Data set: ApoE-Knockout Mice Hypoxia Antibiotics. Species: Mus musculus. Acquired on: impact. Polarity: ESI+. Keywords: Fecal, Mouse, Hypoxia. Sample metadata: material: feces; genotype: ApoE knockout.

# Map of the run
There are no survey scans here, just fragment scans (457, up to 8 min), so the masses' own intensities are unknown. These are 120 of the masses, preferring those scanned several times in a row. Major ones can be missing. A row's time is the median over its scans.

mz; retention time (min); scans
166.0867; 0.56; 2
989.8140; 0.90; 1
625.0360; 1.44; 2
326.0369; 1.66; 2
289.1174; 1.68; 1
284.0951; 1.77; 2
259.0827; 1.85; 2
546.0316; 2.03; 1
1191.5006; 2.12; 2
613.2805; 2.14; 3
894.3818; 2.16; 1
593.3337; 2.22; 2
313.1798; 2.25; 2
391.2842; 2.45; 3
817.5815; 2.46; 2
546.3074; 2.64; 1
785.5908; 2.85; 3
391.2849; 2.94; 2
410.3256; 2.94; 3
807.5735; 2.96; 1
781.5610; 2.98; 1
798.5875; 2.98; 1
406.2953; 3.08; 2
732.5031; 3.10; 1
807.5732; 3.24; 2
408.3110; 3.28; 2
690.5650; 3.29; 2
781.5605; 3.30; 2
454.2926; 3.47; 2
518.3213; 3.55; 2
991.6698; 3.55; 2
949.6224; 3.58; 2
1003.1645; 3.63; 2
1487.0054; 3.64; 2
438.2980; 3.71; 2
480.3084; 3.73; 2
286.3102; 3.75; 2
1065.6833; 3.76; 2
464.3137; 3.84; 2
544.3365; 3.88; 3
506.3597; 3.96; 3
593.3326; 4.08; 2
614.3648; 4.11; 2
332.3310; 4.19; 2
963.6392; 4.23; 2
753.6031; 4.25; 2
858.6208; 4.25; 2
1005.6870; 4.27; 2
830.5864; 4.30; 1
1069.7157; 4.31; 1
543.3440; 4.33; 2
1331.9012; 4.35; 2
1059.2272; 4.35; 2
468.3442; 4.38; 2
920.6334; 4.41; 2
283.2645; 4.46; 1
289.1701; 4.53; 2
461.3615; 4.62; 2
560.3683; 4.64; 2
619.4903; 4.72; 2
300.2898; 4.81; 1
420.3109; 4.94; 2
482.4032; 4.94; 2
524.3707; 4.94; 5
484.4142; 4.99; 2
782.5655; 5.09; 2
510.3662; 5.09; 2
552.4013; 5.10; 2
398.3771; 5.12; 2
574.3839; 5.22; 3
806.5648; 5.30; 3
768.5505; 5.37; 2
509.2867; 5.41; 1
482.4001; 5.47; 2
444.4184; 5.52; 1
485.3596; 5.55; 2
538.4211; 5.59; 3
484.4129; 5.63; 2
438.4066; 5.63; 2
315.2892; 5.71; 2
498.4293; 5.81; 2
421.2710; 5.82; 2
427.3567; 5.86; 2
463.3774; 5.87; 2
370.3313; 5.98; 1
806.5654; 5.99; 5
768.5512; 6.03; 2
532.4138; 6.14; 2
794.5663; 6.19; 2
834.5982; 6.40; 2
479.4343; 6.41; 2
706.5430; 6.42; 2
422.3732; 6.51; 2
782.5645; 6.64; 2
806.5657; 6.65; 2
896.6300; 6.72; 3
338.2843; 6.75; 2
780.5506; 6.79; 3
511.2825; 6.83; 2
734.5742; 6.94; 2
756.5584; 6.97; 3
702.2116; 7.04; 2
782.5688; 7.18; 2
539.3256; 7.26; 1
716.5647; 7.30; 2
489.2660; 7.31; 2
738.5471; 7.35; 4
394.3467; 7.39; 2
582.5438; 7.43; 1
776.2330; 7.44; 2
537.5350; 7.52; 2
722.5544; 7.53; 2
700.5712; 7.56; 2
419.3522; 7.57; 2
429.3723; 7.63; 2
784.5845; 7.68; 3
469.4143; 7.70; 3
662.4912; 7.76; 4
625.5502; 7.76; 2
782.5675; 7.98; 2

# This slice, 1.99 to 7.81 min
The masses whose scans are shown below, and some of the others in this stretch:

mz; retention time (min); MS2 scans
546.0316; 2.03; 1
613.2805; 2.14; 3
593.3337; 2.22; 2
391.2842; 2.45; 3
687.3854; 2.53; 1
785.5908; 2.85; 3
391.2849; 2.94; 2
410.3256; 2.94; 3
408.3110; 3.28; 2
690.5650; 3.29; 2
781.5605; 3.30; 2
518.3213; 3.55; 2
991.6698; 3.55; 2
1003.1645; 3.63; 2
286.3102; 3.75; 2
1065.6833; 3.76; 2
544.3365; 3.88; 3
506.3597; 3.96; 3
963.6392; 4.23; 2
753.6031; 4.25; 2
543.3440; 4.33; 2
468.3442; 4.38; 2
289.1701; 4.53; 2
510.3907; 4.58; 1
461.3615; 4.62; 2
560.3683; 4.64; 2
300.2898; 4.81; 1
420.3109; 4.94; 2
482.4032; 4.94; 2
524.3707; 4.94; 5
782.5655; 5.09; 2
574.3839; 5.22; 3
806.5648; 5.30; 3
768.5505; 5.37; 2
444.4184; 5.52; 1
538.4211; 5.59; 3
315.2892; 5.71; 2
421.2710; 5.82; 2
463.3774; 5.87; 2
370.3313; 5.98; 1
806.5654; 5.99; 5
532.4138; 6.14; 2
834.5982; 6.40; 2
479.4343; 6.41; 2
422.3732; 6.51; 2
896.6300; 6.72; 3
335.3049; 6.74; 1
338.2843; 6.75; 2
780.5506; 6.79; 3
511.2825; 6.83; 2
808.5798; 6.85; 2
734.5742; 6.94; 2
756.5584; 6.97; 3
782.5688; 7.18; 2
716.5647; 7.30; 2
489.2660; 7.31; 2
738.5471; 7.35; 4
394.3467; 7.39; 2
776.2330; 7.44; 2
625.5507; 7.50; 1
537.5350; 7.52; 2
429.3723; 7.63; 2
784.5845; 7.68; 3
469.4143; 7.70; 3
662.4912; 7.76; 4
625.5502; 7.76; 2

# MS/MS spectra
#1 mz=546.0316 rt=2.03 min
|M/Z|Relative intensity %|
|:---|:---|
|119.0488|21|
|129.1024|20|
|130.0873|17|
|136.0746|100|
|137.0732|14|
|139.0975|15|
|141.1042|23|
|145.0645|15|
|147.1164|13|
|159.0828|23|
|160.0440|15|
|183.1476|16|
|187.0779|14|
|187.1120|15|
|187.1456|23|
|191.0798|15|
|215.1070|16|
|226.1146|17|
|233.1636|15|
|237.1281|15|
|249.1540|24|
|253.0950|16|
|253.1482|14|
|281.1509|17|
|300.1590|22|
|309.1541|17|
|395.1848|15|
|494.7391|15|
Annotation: Low-mass fragments fit 147.1164 C11H15+, 139.0975 C6H11N4+, 129.1024 C6H13N2O+.

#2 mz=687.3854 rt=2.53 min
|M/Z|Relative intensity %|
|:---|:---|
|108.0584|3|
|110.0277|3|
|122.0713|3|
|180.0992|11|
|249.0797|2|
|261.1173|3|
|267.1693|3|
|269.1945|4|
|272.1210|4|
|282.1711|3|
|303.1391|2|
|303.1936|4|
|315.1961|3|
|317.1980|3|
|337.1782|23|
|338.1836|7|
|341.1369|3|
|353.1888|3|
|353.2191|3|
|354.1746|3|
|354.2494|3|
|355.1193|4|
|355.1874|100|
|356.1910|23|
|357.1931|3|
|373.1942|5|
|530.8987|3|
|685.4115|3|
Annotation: Ion formula C40H56NaO8+; adduct and structure open.
Peak formulas, by exact mass:
355.1874: C20H28NaO4+
337.1782: C20H26NaO3+

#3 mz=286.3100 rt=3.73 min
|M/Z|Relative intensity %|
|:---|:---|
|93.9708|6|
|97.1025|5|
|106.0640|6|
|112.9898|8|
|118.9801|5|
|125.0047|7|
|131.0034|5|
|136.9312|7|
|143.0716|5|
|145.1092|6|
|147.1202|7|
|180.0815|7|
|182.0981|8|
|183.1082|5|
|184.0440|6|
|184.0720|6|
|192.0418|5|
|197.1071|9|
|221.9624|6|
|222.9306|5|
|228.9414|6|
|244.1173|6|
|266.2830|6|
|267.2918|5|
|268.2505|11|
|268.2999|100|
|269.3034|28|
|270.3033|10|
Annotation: Ion formula C18H40NO+; adduct and structure open.
Peak formulas, by exact mass:
268.2999: C18H38N+ loss of H2O

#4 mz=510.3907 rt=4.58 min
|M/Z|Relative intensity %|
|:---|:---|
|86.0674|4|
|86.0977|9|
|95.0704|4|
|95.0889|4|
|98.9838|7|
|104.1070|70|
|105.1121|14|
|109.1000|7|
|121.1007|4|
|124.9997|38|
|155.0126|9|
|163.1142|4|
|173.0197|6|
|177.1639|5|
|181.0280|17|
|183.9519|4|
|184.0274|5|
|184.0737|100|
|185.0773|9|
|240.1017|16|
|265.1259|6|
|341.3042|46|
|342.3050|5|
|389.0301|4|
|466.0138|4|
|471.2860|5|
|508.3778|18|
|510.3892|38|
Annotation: C26H57NO6P+; most likely C26H56NO6P as [M+H]+. No structure assigned.
Peak formulas, by exact mass:
510.3892: C26H57NO6P+ precursor
341.3042: C21H41O3+
184.0737: C5H15NO4P+
177.1639: C13H21+
124.9997: C2H6O4P+
104.1070: C5H14NO+
98.9838: H4O4P+

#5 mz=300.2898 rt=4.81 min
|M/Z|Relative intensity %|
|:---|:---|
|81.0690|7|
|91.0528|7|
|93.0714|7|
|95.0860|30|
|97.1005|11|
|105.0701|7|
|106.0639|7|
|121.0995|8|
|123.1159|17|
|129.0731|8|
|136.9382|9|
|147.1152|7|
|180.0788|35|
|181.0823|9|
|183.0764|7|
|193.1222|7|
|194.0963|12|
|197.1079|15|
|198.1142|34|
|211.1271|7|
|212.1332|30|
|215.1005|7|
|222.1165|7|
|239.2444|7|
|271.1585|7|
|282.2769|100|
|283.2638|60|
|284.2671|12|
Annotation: Ion formula C18H38NO2+; adduct and structure open.

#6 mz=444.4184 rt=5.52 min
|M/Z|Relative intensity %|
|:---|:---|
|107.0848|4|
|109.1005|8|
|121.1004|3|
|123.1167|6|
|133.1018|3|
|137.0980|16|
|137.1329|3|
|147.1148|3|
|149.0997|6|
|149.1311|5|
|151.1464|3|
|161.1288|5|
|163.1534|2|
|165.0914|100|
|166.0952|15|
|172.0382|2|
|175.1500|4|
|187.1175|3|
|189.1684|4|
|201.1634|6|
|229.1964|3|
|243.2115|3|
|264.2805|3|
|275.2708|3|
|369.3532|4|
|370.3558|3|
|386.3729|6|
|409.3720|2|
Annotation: Low-mass fragments fit 123.1167 C9H15+, 109.1005 C8H13+.

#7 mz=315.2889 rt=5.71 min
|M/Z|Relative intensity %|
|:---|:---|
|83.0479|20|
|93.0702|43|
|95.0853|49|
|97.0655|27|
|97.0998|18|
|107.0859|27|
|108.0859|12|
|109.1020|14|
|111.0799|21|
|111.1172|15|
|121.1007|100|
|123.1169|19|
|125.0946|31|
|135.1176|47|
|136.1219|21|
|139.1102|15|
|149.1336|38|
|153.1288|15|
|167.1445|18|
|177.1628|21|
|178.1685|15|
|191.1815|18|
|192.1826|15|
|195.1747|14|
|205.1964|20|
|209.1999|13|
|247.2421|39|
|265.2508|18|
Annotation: C19H39O3+; most likely C19H38O3 as [M+H]+. No structure assigned. Class: Fatty Acyls.
Peak formulas, by exact mass:
247.2421: C18H31+
149.1336: C11H17+
135.1176: C10H15+
123.1169: C9H15+
121.1007: C9H13+
111.1172: C8H15+
111.0799: C7H11O+
109.1020: C8H13+
107.0859: C8H11+
97.0655: C6H9O+
95.0853: C7H11+
93.0702: C7H9+

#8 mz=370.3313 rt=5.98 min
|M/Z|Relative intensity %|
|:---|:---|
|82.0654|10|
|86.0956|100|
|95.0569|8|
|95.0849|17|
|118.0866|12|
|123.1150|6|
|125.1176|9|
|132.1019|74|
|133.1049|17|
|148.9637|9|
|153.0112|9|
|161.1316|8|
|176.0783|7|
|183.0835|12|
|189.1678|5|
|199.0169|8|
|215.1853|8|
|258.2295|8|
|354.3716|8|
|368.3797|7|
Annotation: Ion formula C22H44NO3+; adduct and structure open.
Peak formulas, by exact mass:
161.1316: C12H17+
132.1019: C6H14NO2+
118.0866: C5H12NO2+
95.0849: C7H11+
86.0956: C5H12N+
82.0654: C5H8N+

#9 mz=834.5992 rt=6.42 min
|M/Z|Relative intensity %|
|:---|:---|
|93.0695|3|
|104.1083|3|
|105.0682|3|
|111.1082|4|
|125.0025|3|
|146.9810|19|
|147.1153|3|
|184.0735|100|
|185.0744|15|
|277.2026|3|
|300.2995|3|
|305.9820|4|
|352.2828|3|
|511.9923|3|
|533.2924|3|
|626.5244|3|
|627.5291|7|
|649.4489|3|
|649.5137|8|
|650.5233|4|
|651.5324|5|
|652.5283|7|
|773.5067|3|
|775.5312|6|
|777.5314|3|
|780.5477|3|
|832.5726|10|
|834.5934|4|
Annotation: C48H85NO8P+; most likely C48H84NO8P as [M+H]+. No structure assigned. Class: Glycerophospholipids.
Peak formulas, by exact mass:
834.5934: C48H85NO8P+ precursor
775.5312: C45H76O8P+ loss of C3H9N
184.0735: C5H15NO4P+

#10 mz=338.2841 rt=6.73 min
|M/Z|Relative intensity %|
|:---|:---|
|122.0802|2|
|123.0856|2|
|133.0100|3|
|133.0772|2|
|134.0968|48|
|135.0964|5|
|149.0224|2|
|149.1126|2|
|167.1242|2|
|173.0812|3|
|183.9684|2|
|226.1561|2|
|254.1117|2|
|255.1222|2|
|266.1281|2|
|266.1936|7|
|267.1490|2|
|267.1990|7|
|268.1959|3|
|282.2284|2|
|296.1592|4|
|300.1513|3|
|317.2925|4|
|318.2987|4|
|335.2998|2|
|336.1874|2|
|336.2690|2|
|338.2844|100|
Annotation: Low-mass fragments fit 134.0968 C9H12N+. Formula candidates: C24H36N+, score 0.09.

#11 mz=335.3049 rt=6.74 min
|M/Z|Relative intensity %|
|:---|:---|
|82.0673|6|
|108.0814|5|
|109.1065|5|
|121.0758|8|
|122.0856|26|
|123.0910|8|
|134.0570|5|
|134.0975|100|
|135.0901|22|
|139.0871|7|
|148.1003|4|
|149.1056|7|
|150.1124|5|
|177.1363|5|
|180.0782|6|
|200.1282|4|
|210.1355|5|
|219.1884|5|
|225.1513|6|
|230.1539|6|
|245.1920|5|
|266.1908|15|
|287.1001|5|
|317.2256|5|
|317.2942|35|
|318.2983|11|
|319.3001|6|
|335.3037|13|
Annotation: Losses from the precursor: H2O to 317.2942. Low-mass fragments fit 139.0871 C7H11N2O+, 121.0758 C7H9N2+, 108.0814 C7H10N+.

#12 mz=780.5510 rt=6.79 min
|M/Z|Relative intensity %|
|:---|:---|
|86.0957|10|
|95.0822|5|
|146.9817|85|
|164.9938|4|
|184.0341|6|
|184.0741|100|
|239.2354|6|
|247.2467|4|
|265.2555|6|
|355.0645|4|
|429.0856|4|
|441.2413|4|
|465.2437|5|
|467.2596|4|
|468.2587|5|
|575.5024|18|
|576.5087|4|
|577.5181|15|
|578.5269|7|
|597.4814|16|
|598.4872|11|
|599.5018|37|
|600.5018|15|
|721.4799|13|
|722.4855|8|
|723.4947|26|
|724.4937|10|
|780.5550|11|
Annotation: Best ion formula, uncertain: C42H80NNaO8P+. Class: Glycerophospholipids.
Peak formulas, by exact mass:
780.5550: C42H80NNaO8P+ precursor
723.4947: C39H73NaO8P+ loss of C3H7N
721.4799: C39H71NaO8P+ loss of C3H9N
146.9817: C2H5NaO4P+
86.0957: C5H12N+

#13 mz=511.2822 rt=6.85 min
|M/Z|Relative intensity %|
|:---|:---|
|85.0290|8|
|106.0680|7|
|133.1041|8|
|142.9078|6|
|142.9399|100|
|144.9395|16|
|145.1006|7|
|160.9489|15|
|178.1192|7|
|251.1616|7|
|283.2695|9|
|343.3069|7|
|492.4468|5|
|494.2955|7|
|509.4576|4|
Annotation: Low-mass fragments fit 145.1006 C11H13+, 85.0290 C4H5O2+.

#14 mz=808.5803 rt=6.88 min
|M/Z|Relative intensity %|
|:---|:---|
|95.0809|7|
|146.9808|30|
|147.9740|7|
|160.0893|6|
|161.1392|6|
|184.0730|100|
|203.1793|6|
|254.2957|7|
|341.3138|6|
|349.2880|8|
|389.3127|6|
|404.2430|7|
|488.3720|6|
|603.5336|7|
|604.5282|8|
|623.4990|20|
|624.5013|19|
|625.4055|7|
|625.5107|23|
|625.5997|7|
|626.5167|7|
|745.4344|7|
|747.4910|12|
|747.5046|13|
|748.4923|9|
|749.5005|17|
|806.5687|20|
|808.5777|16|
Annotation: Likely the lipid PC 38:5 (C46H82NO8P, [M+H]+).
Peak formulas, by exact mass:
808.5777: C46H83NO8P+ precursor
624.5013: C40H66NO4+
623.4990: C34H72O7P+
603.5336: C39H71O4+
488.3720: C30H50NO4+
203.1793: C15H23+
184.0730: C5H15NO4P+

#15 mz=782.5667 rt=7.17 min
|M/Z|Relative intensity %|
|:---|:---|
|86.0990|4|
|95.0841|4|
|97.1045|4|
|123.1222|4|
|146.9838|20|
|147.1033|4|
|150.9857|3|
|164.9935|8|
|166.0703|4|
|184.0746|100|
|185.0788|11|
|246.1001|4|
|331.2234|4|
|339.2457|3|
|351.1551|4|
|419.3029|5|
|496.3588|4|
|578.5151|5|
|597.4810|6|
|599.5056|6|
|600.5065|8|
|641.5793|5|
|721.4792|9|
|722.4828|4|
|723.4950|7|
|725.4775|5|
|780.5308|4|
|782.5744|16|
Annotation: Best ion formula, uncertain: C44H81NO8P+.

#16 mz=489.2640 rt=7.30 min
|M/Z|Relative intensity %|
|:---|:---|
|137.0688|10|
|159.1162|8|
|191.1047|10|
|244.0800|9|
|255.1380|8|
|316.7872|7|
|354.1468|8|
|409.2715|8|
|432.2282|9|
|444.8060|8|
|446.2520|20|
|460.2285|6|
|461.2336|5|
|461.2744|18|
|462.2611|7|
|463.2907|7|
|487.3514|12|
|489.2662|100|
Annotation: Best ion formula, uncertain: C32H33N4O+. A better scan would help confirm this.

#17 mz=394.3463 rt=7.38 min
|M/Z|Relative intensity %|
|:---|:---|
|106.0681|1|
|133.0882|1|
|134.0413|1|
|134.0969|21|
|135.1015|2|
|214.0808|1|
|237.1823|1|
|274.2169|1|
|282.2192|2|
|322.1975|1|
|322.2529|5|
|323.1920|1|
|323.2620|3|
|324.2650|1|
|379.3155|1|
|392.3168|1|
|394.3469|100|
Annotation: C28H44N+; most likely C28H43N as [M+H]+. No structure assigned. Class: Benzene and substituted derivatives. A better scan would help confirm this.
Peak formulas, by exact mass:
394.3469: C28H44N+ precursor
323.2620: C23H33N+•
322.2529: C23H32N+ loss of C5H12
134.0969: C9H12N+

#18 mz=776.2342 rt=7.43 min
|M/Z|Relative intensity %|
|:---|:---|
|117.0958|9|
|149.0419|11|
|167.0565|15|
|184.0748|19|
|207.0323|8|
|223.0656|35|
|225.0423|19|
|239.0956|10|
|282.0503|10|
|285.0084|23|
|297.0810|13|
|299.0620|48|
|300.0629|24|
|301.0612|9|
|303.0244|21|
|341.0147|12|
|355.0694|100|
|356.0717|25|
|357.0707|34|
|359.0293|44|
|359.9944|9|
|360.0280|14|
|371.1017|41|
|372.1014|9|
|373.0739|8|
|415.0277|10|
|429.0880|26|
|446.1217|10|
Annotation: Reads as siloxane background ion.

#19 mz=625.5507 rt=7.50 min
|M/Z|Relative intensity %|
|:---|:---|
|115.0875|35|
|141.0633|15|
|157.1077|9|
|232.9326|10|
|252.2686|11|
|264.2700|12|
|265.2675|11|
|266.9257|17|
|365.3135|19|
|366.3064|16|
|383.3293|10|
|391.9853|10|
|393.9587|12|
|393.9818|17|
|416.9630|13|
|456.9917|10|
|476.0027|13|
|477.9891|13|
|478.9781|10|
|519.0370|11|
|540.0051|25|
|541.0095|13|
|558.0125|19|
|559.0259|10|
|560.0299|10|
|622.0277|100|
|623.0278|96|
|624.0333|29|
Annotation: Best ion formula, uncertain: C37H73N2O5+. Much of the strong signal is not assigned to this ion.

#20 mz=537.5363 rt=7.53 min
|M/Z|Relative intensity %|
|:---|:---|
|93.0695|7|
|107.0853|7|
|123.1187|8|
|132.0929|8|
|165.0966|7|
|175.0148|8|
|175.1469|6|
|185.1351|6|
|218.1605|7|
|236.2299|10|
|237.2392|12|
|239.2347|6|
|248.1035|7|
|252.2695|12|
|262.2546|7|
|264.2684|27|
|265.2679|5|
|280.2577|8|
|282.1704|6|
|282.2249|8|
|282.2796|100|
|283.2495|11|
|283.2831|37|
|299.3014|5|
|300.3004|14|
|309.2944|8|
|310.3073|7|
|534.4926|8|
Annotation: Best ion formula, uncertain: C34H69N2O2+.
Candidates for C34H68N2O2 [M+H]+, with the chance of each:
N-[2-(hexadecanoylamino)ethyl]hexadecanamide, CCCCCCCCCCCCCCCC(=O)NCCNC(=O)CCCCCCCCCCCCCCC 0.40
other 0.60
Peak formulas, by exact mass:
282.2796: C18H36NO+
264.2684: C18H34N+
252.2695: C17H34N+
107.0853: C8H11+
93.0695: C7H9+

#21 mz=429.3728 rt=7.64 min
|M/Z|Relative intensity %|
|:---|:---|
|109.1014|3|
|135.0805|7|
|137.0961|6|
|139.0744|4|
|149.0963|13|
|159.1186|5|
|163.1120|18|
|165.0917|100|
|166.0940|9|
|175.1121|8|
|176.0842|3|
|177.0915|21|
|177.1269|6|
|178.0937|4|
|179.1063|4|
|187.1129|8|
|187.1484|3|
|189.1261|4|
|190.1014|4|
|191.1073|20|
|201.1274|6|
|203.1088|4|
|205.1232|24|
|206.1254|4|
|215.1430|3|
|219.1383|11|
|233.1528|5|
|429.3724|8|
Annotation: C29H49O2+; most likely C29H48O2 as [M+H]+. No structure assigned. Class: Prenol lipids.
Peak formulas, by exact mass:
429.3724: C29H49O2+ precursor
233.1528: C15H21O2+
219.1383: C14H19O2+
205.1232: C13H17O2+
201.1274: C14H17O+
191.1073: C12H15O2+
187.1129: C13H15O+
177.1269: C12H17O+
177.0915: C11H13O2+
175.1121: C12H15O+
165.0917: C10H13O2+
163.1120: C11H15O+
149.0963: C10H13O+
137.0961: C9H13O+
135.0805: C9H11O+

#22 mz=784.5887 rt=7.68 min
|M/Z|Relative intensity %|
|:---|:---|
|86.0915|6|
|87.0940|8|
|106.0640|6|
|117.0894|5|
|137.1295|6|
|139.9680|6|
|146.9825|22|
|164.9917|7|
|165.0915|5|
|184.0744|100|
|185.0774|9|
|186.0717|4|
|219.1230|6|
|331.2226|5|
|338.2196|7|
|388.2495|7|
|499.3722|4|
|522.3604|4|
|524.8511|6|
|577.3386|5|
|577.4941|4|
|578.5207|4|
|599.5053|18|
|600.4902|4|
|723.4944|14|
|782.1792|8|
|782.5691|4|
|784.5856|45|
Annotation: C44H83NO8P+; most likely C44H82NO8P as [M+H]+. No structure assigned. Class: Glycerophospholipids. A better scan would help confirm this.
Peak formulas, by exact mass:
784.5856: C44H83NO8P+ precursor
599.5053: C39H67O4+
577.4941: C33H70O5P+
388.2495: C23H34NO4+
219.1230: C10H19O5+
184.0744: C5H15NO4P+
165.0915: C10H13O2+

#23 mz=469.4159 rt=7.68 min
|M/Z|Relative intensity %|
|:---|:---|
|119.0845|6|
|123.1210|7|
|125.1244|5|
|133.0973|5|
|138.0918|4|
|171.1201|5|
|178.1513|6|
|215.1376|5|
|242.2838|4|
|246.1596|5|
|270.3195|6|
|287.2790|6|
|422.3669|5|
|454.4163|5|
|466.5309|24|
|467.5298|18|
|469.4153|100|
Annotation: Low-mass fragments fit 138.0918 C8H12NO+, 133.0973 C5H13N2O2+.

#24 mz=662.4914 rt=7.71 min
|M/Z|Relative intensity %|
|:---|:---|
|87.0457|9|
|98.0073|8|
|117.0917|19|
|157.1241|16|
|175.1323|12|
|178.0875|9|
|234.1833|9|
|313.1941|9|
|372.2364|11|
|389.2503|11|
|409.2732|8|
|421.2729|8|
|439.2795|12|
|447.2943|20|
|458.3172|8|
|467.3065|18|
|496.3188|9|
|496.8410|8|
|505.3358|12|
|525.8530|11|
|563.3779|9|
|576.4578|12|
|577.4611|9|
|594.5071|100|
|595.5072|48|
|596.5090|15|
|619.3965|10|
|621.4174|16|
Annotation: Low-mass fragments fit 117.0917 C6H13O2+.

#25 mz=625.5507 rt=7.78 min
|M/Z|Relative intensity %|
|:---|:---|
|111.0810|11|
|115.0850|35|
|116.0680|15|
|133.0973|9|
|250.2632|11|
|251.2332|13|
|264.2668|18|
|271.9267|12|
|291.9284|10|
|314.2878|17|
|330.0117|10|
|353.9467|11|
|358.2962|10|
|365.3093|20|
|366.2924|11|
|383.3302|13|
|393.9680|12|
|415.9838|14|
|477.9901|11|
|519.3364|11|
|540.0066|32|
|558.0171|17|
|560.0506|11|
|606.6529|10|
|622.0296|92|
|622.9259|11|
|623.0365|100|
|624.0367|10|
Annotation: Ion formula C37H73N2O5+; adduct and structure open. A better scan would help confirm this. Much of the strong signal is not assigned to this ion.

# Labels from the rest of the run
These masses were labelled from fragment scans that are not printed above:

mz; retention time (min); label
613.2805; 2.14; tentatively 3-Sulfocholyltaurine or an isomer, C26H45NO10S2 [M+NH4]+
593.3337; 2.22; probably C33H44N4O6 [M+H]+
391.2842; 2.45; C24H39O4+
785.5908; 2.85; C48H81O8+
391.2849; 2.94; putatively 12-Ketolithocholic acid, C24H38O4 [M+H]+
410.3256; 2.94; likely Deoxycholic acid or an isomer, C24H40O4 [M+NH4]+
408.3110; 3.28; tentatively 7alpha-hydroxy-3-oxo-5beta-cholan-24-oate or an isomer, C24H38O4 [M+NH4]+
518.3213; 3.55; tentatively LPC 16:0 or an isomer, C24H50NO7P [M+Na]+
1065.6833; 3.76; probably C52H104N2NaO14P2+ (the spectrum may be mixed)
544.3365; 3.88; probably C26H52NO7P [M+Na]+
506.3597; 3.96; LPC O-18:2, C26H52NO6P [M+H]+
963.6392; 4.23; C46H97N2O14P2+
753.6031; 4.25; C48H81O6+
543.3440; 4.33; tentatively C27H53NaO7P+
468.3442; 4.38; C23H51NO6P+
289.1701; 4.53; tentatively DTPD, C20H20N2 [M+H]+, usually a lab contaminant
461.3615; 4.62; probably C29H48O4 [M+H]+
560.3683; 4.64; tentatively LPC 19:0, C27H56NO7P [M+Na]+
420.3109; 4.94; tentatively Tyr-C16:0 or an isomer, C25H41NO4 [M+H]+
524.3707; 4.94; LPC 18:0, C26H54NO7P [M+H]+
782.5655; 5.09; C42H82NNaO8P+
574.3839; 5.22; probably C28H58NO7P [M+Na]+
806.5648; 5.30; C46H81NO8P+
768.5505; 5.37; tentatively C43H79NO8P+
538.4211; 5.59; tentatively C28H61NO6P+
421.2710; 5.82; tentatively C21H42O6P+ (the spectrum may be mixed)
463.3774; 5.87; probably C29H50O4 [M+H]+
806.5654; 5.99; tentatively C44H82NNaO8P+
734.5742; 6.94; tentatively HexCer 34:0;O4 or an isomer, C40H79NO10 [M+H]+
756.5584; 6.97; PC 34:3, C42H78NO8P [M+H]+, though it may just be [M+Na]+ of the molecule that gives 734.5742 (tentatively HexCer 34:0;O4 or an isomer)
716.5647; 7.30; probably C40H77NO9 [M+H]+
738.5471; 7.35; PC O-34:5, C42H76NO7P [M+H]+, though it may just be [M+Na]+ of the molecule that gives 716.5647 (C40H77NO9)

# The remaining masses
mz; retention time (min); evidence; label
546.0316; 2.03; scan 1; unknown
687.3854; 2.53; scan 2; C40H56NaO8+
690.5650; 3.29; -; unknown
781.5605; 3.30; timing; probably [2M+H]+ of the molecule that gives 408.3110 (tentatively 7alpha-hydroxy-3-oxo-5beta-cholan-24-oate or an isomer)
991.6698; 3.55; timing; probably [2M+H]+ of the molecule that gives 518.3213 (tentatively LPC 16:0 or an isomer)
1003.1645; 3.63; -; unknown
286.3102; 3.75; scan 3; C18H40NO+
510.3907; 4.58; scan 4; probably C26H56NO6P [M+H]+
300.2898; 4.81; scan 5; probably C18H38NO2+
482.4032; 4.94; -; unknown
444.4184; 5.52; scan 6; unknown
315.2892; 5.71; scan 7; probably C19H38O3 [M+H]+
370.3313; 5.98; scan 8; C22H44NO3+
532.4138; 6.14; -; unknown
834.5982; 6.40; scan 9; probably C48H84NO8P [M+H]+
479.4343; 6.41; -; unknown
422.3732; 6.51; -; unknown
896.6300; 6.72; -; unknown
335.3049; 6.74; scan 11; unknown
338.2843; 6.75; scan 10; unknown
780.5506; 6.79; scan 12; tentatively C42H80NNaO8P+
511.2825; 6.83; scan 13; unknown
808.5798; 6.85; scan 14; likely PC 38:5, C46H82NO8P [M+H]+
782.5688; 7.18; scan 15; tentatively C44H81NO8P+
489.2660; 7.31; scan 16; tentatively C32H33N4O+
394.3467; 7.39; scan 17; probably C28H43N [M+H]+
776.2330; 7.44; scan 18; probably a siloxane background ion
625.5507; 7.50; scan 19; tentatively C37H73N2O5+ (the spectrum may be mixed)
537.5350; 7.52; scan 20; tentatively C34H69N2O2+
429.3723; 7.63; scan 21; probably C29H48O2 [M+H]+
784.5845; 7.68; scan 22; probably C44H82NO8P [M+H]+
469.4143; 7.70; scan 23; unknown
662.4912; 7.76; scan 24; unknown
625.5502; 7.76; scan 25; probably C37H73N2O5+ (the spectrum may be mixed)

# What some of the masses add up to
- At 3.28 min, 2 masses probably come from one molecule, tentatively 7alpha-hydroxy-3-oxo-5beta-cholan-24-oate or an isomer (C24H38O4): 408.3110 [M+NH4]+ and 781.5605 [2M+H]+.
- At 3.55 min, 2 masses probably come from one molecule, tentatively LPC 16:0 or an isomer (C24H50NO7P): 518.3213 [M+Na]+ and 991.6698 [2M+H]+.